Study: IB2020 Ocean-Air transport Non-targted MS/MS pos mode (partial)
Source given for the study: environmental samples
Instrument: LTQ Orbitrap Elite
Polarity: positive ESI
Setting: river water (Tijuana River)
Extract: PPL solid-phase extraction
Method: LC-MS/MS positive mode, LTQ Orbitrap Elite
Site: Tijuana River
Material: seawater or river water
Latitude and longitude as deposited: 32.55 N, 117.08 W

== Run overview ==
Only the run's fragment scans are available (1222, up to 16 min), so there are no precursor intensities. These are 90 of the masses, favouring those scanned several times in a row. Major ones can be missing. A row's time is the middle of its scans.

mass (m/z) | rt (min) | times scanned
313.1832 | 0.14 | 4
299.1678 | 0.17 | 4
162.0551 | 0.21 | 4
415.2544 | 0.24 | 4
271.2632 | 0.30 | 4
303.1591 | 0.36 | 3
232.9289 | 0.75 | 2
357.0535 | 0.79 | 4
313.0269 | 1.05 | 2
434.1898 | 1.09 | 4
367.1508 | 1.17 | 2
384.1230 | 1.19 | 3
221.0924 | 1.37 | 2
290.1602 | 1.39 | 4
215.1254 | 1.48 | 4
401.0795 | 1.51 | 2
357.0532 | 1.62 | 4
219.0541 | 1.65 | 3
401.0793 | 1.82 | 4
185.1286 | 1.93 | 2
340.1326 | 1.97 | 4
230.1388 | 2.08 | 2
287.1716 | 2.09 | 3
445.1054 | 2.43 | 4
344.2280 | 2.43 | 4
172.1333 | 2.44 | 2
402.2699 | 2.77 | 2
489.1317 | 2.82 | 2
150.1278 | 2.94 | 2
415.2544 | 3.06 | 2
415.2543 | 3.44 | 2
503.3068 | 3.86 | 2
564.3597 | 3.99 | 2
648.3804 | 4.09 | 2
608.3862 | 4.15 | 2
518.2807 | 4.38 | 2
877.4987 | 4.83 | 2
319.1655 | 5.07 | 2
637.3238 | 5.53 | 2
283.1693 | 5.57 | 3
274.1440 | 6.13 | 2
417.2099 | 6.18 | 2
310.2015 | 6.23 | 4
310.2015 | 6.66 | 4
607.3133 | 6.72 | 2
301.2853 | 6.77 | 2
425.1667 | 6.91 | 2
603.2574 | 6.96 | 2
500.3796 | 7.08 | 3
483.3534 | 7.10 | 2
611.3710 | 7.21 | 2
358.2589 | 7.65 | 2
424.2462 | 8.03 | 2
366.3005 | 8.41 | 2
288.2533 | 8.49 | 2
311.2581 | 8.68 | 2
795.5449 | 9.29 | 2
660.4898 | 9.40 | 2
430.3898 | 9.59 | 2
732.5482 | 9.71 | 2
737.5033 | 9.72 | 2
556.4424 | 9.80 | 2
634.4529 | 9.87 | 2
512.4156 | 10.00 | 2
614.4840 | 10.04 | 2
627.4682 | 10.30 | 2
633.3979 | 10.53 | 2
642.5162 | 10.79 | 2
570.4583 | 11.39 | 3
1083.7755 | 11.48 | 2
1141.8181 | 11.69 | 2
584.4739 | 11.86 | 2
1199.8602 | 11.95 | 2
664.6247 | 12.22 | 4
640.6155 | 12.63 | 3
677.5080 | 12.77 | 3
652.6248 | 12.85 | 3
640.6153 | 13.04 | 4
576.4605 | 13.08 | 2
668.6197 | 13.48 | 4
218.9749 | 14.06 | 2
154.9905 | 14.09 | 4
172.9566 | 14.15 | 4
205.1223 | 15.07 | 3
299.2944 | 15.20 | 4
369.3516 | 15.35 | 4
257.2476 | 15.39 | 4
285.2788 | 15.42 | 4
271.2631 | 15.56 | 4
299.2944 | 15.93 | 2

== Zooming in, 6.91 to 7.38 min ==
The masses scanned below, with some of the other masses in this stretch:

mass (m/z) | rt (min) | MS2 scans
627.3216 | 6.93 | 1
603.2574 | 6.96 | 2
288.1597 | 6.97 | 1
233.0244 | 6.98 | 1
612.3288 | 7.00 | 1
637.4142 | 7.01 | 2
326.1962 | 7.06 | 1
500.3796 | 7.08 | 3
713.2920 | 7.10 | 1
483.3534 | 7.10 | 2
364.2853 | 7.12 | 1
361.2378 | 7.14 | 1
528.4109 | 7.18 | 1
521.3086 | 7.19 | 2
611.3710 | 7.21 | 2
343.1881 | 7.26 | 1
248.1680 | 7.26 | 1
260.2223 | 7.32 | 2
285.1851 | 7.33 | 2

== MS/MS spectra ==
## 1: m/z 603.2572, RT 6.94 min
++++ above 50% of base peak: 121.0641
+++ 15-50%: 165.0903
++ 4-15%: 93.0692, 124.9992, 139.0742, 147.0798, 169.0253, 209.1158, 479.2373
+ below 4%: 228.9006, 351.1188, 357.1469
C28H44O12P+; most likely C28H43O12P as [M+H]+. No structure assigned. Class: Phenol ethers.
Structure candidates for C28H43O12P [M+H]+, most likely first: O=P(O)(OCCOCCOCCOCCOc1ccccc1)OCCOCCOCCOCCOc1ccccc1 (in silico): 0.19; none of these: 0.81
Peak assignments: 479.2373 C22H40O9P+ (C6H4O3 lost); 209.1158 C12H17O3+; 169.0253 C4H10O5P+; 165.0903 C10H13O2+; 147.0798 C10H11O+; 139.0742 C8H11O2+; 124.9992 C2H6O4P+; 121.0641 C8H9O+; 93.0692 C7H9+

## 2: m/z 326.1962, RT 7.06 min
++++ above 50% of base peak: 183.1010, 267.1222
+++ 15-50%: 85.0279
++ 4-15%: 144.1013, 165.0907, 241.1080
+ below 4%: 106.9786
CAR 10:3;O, C17H27NO5, [M+H]+; acylcarnitine by its class-specific fragments.
Peak assignments: 267.1222 C14H19O5+ (C3H9N lost); 183.1010 C10H15O3+ (C7H13NO2 lost); 165.0907 C10H13O2+ (C7H15NO3 lost); 144.1013 C7H14NO2+ (C10H14O3 lost); 85.0279 C4H5O2+

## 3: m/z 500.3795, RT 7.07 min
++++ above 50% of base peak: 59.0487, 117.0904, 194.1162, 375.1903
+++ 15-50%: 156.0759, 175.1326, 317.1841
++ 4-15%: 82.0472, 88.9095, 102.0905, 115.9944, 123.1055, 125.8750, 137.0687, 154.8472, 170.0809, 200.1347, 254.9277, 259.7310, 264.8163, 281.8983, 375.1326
Ion formula probably C24H54NO9+. Class: Organooxygen compounds.
Peak assignments: 194.1162 C11H16NO2+; 175.1326 C9H19O3+; 170.0809 C8H12NO3+; 117.0904 C6H13O2+; 59.0487 C3H7O+

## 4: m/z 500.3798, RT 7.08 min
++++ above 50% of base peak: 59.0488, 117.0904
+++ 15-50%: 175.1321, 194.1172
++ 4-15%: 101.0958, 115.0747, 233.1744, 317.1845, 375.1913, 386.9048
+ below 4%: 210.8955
Tentatively PPG (8), CC(O)COC(C)COC(C)COC(C)COC(C)COC(C)COC(C)COC(C)CO (C24H50O9, [M+NH4]+). Class: Organooxygen compounds.
Structure candidates for C24H50O9 [M+NH4]+, most likely first: PPG (8), CC(O)COC(C)COC(C)COC(C)COC(C)COC(C)COC(C)COC(C)CO: 0.70; CC(O)COC(C)COC(C)COC(C)COCC(C)OCC(C)OCC(C)OCC(C)O: 0.06; none of these: 0.24
Peak assignments: 233.1744 C12H25O4+; 194.1172 C11H16NO2+; 175.1321 C9H19O3+; 117.0904 C6H13O2+; 115.0747 C6H11O2+; 101.0958 C6H13O+; 59.0488 C3H7O+

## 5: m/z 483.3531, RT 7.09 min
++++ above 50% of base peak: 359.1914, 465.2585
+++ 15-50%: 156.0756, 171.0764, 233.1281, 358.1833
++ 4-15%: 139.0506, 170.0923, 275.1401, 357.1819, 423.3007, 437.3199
The ion is C24H51O9+. A better scan would help confirm this.

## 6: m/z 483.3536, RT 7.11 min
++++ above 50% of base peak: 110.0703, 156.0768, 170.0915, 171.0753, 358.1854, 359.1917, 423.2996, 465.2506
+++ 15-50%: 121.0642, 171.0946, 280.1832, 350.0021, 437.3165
Ion formula probably C24H51O9+. A better scan would help confirm this.

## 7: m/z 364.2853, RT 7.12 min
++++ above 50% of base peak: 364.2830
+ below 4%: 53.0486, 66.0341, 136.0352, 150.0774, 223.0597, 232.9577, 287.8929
Ion formula probably C22H38NO3+. A better scan would help confirm this.

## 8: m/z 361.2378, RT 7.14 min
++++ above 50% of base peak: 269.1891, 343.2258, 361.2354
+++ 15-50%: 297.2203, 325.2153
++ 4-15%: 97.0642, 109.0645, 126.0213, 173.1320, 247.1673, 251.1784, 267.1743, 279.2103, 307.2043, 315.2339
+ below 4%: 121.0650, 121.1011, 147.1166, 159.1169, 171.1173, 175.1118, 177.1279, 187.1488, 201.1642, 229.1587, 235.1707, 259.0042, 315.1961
C22H33O4+; most likely C22H32O4 as [M+H]+. No structure assigned. Class: Steroids and steroid derivatives.
Structure candidates for C22H32O4 [M+H]+, most likely first: 9alpha-hydroxy-3-oxo-23,24-bisnorchol-4-en-22-oate, CC(C(=O)O)C1CCC2C3CCC4=CC(=O)CCC4(C)C3(O)CCC12C: 0.10; CC(C(=O)O)C1CC2=CC(=O)CCC2(C)C2CCC3(C)C(O)CCC3C12: 0.03; none of these: 0.87
Peak assignments: 361.2354 precursor; 343.2258 C22H31O3+ (H2O lost); 325.2153 C22H29O2+ (2 H2O lost); 307.2043 C22H27O+ (3 H2O lost); 297.2203 C21H29O+ (CH2O2 + H2O lost); 279.2103 C21H27+; 269.1891 C19H25O+ (C3H8O3 lost); 251.1784 C19H23+; 247.1673 C16H23O2+ (C6H10O2 lost); 173.1320 C13H17+ (C9H16O4 lost); 121.0650 C8H9O+; 109.0645 C7H9O+; 97.0642 C6H9O+

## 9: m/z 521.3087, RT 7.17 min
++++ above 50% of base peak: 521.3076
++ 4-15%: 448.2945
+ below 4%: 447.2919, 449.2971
Ion formula probably C24H50KO9+. This ion alone may not settle the call.

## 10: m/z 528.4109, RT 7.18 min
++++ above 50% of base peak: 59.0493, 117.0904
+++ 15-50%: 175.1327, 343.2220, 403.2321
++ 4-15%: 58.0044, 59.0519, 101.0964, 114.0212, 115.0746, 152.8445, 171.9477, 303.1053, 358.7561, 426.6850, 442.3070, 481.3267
C26H58NO9+; most likely C26H54O9 as [M+NH4]+. No structure assigned. Class: Organooxygen compounds. A better scan would help confirm this.
Structure candidates for C26H54O9 [M+NH4]+, most likely first: CCOC(C)COC(C)COC(C)COC(C)COC(C)COC(C)COC(C)COC(C)CO: 0.29; CCOCC(C)OCC(C)OCC(C)OCC(C)OCC(C)OCC(C)OCC(C)OCC(C)O: 0.15; none of these: 0.56
Peak assignments: 175.1327 C9H19O3+; 117.0904 C6H13O2+; 115.0746 C6H11O2+; 101.0964 C6H13O+; 59.0493 C3H7O+

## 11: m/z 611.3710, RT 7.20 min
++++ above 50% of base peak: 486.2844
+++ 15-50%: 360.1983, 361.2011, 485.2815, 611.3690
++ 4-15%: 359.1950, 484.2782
Ion formula probably C35H56KO6+. This ion alone may not settle the call. Much of the strong signal is not assigned to this ion.

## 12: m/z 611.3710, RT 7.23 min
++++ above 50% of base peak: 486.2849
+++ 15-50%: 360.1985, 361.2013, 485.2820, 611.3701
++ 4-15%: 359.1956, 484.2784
Ion formula probably C35H56KO6+. This ion alone may not settle the call. Much of the strong signal is not assigned to this ion.

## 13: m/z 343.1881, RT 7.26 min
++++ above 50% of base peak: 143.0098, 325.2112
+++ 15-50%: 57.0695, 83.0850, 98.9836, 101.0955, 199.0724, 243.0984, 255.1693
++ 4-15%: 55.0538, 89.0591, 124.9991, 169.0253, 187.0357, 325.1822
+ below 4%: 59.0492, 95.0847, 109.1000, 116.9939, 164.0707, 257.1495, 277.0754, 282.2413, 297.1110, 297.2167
The ion is C14H32O7P+. Class: Organic phosphoric acids and derivatives.
Peak assignments: 243.0984 C8H20O6P+ (C6H12O lost); 199.0724 C6H16O5P+ (C8H16O2 lost); 187.0357 C4H12O6P+ (C10H20O lost); 169.0253 C4H10O5P+ (C10H22O2 lost); 143.0098 C2H8O5P+; 124.9991 C2H6O4P+; 101.0955 C6H13O+; 98.9836 H4O4P+; 89.0591 C4H9O2+; 83.0850 C6H11+; 57.0695 C4H9+; 55.0538 C4H7+

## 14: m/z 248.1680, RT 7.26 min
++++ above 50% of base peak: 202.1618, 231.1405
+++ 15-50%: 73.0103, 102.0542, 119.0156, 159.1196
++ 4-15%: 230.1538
C12H26NO2S+; most likely C12H25NO2S as [M+H]+. No structure assigned. Class: Carboxylic acids and derivatives.
Peak assignments: 231.1405 C12H23O2S+ (NH3 lost); 202.1618 C11H24NS+ (CH2O2 lost); 159.1196 C9H19S+ (C3H7NO2 lost); 119.0156 C4H7O2S+ (C8H19N lost); 102.0542 C4H8NO2+ (C8H18S lost); 73.0103 C3H5S+ (C9H21NO2 lost)

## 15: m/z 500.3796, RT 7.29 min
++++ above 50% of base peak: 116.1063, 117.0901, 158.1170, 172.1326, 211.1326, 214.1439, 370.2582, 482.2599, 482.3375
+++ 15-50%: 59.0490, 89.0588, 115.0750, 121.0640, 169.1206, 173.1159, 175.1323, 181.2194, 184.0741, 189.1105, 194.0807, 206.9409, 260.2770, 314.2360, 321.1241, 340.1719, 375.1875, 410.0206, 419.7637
Low-mass fragments fit 172.1326 C9H18NO2+, 158.1170 C8H16NO2+, 121.0640 C8H9O+, 117.0901 C6H13O2+, 116.1063 C6H14NO+, 115.0750 C6H11O2+, 89.0588 C4H9O2+, 59.0490 C3H7O+. Possible markers: 89.0588 (polyethylene glycol unit). No formula scored well. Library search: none.

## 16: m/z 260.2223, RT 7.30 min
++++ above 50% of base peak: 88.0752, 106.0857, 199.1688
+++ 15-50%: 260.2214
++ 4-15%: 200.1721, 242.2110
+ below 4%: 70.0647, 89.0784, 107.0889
[M+H]+ of C14H29NO3, probably N,N-bis(2-hydroxyethyl)decanamide, CCCCCCCCCC(=O)N(CCO)CCO. Class: Fatty Acyls.
Structure candidates for C14H29NO3 [M+H]+, most likely first: N,N-bis(2-hydroxyethyl)decanamide, CCCCCCCCCC(=O)N(CCO)CCO: 0.77; none of these: 0.23
Peak assignments: 260.2214 precursor; 242.2110 C14H28NO2+ (H2O lost); 199.1688 C12H23O2+ (C2H7NO lost); 106.0857 C4H12NO2+ (piece *N(CCO)CCO); 88.0752 C4H10NO+ (C10H20O2 lost)

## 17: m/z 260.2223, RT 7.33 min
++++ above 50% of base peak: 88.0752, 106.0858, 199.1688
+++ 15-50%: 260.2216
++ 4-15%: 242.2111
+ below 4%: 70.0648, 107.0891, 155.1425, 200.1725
[M+H]+ of C14H29NO3, probably N,N-bis(2-hydroxyethyl)decanamide, CCCCCCCCCC(=O)N(CCO)CCO. Class: Fatty Acyls.
Structure candidates for C14H29NO3 [M+H]+, most likely first: N,N-bis(2-hydroxyethyl)decanamide, CCCCCCCCCC(=O)N(CCO)CCO: 0.77; none of these: 0.23
Peak assignments: 260.2216 precursor; 242.2111 C14H28NO2+ (H2O lost); 199.1688 C12H23O2+ (C2H7NO lost); 106.0858 C4H12NO2+ (piece *N(CCO)CCO); 88.0752 C4H10NO+ (C10H20O2 lost)

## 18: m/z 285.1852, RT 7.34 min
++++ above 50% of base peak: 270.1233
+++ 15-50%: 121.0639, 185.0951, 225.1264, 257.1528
Ion formula probably C19H25O2+.
Structure candidates for C19H24O2 [M+H]+, most likely first: Androsta-1,4-Dien-3,17-Dione, CC12C=CC(=O)C=C1CCC1C2CCC2(C)C(=O)CCC12: 0.14; Estrone 3-methyl ether, COc1ccc2c(c1)CCC1C2CCC2(C)C(=O)CCC12: 0.04; none of these: 0.82
Peak assignments: 257.1528 C17H21O2+ (C2H4 lost); 225.1264 C16H17O+ (C3H8O lost); 185.0951 C13H13O+ (C6H12O lost); 121.0639 C8H9O+ (C11H16O lost)

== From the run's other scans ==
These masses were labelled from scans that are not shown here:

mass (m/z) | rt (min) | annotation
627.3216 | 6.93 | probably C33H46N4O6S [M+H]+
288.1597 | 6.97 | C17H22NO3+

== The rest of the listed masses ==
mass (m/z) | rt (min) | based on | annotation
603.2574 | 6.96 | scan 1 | probably C28H43O12P [M+H]+
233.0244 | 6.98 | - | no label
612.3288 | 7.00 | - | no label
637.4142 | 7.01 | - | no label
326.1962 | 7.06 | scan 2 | CAR 10:3;O, C17H27NO5 [M+H]+
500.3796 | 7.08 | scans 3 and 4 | tentatively PPG (8), C24H50O9 [M+NH4]+, usually a lab contaminant
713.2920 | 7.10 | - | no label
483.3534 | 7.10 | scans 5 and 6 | probably C24H51O9+
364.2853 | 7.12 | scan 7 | tentatively C22H38NO3+
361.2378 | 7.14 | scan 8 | probably C22H32O4 [M+H]+
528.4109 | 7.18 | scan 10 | probably C26H54O9 [M+NH4]+
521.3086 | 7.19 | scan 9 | tentatively C24H50KO9+
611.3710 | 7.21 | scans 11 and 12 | tentatively C35H56KO6+ (the spectrum may be mixed)
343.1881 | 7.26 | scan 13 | C14H32O7P+
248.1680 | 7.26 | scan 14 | probably C12H25NO2S [M+H]+
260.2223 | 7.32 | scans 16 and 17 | likely N,N-bis(2-hydroxyethyl)decanamide, C14H29NO3 [M+H]+, usually a lab contaminant
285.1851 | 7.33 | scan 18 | tentatively C19H25O2+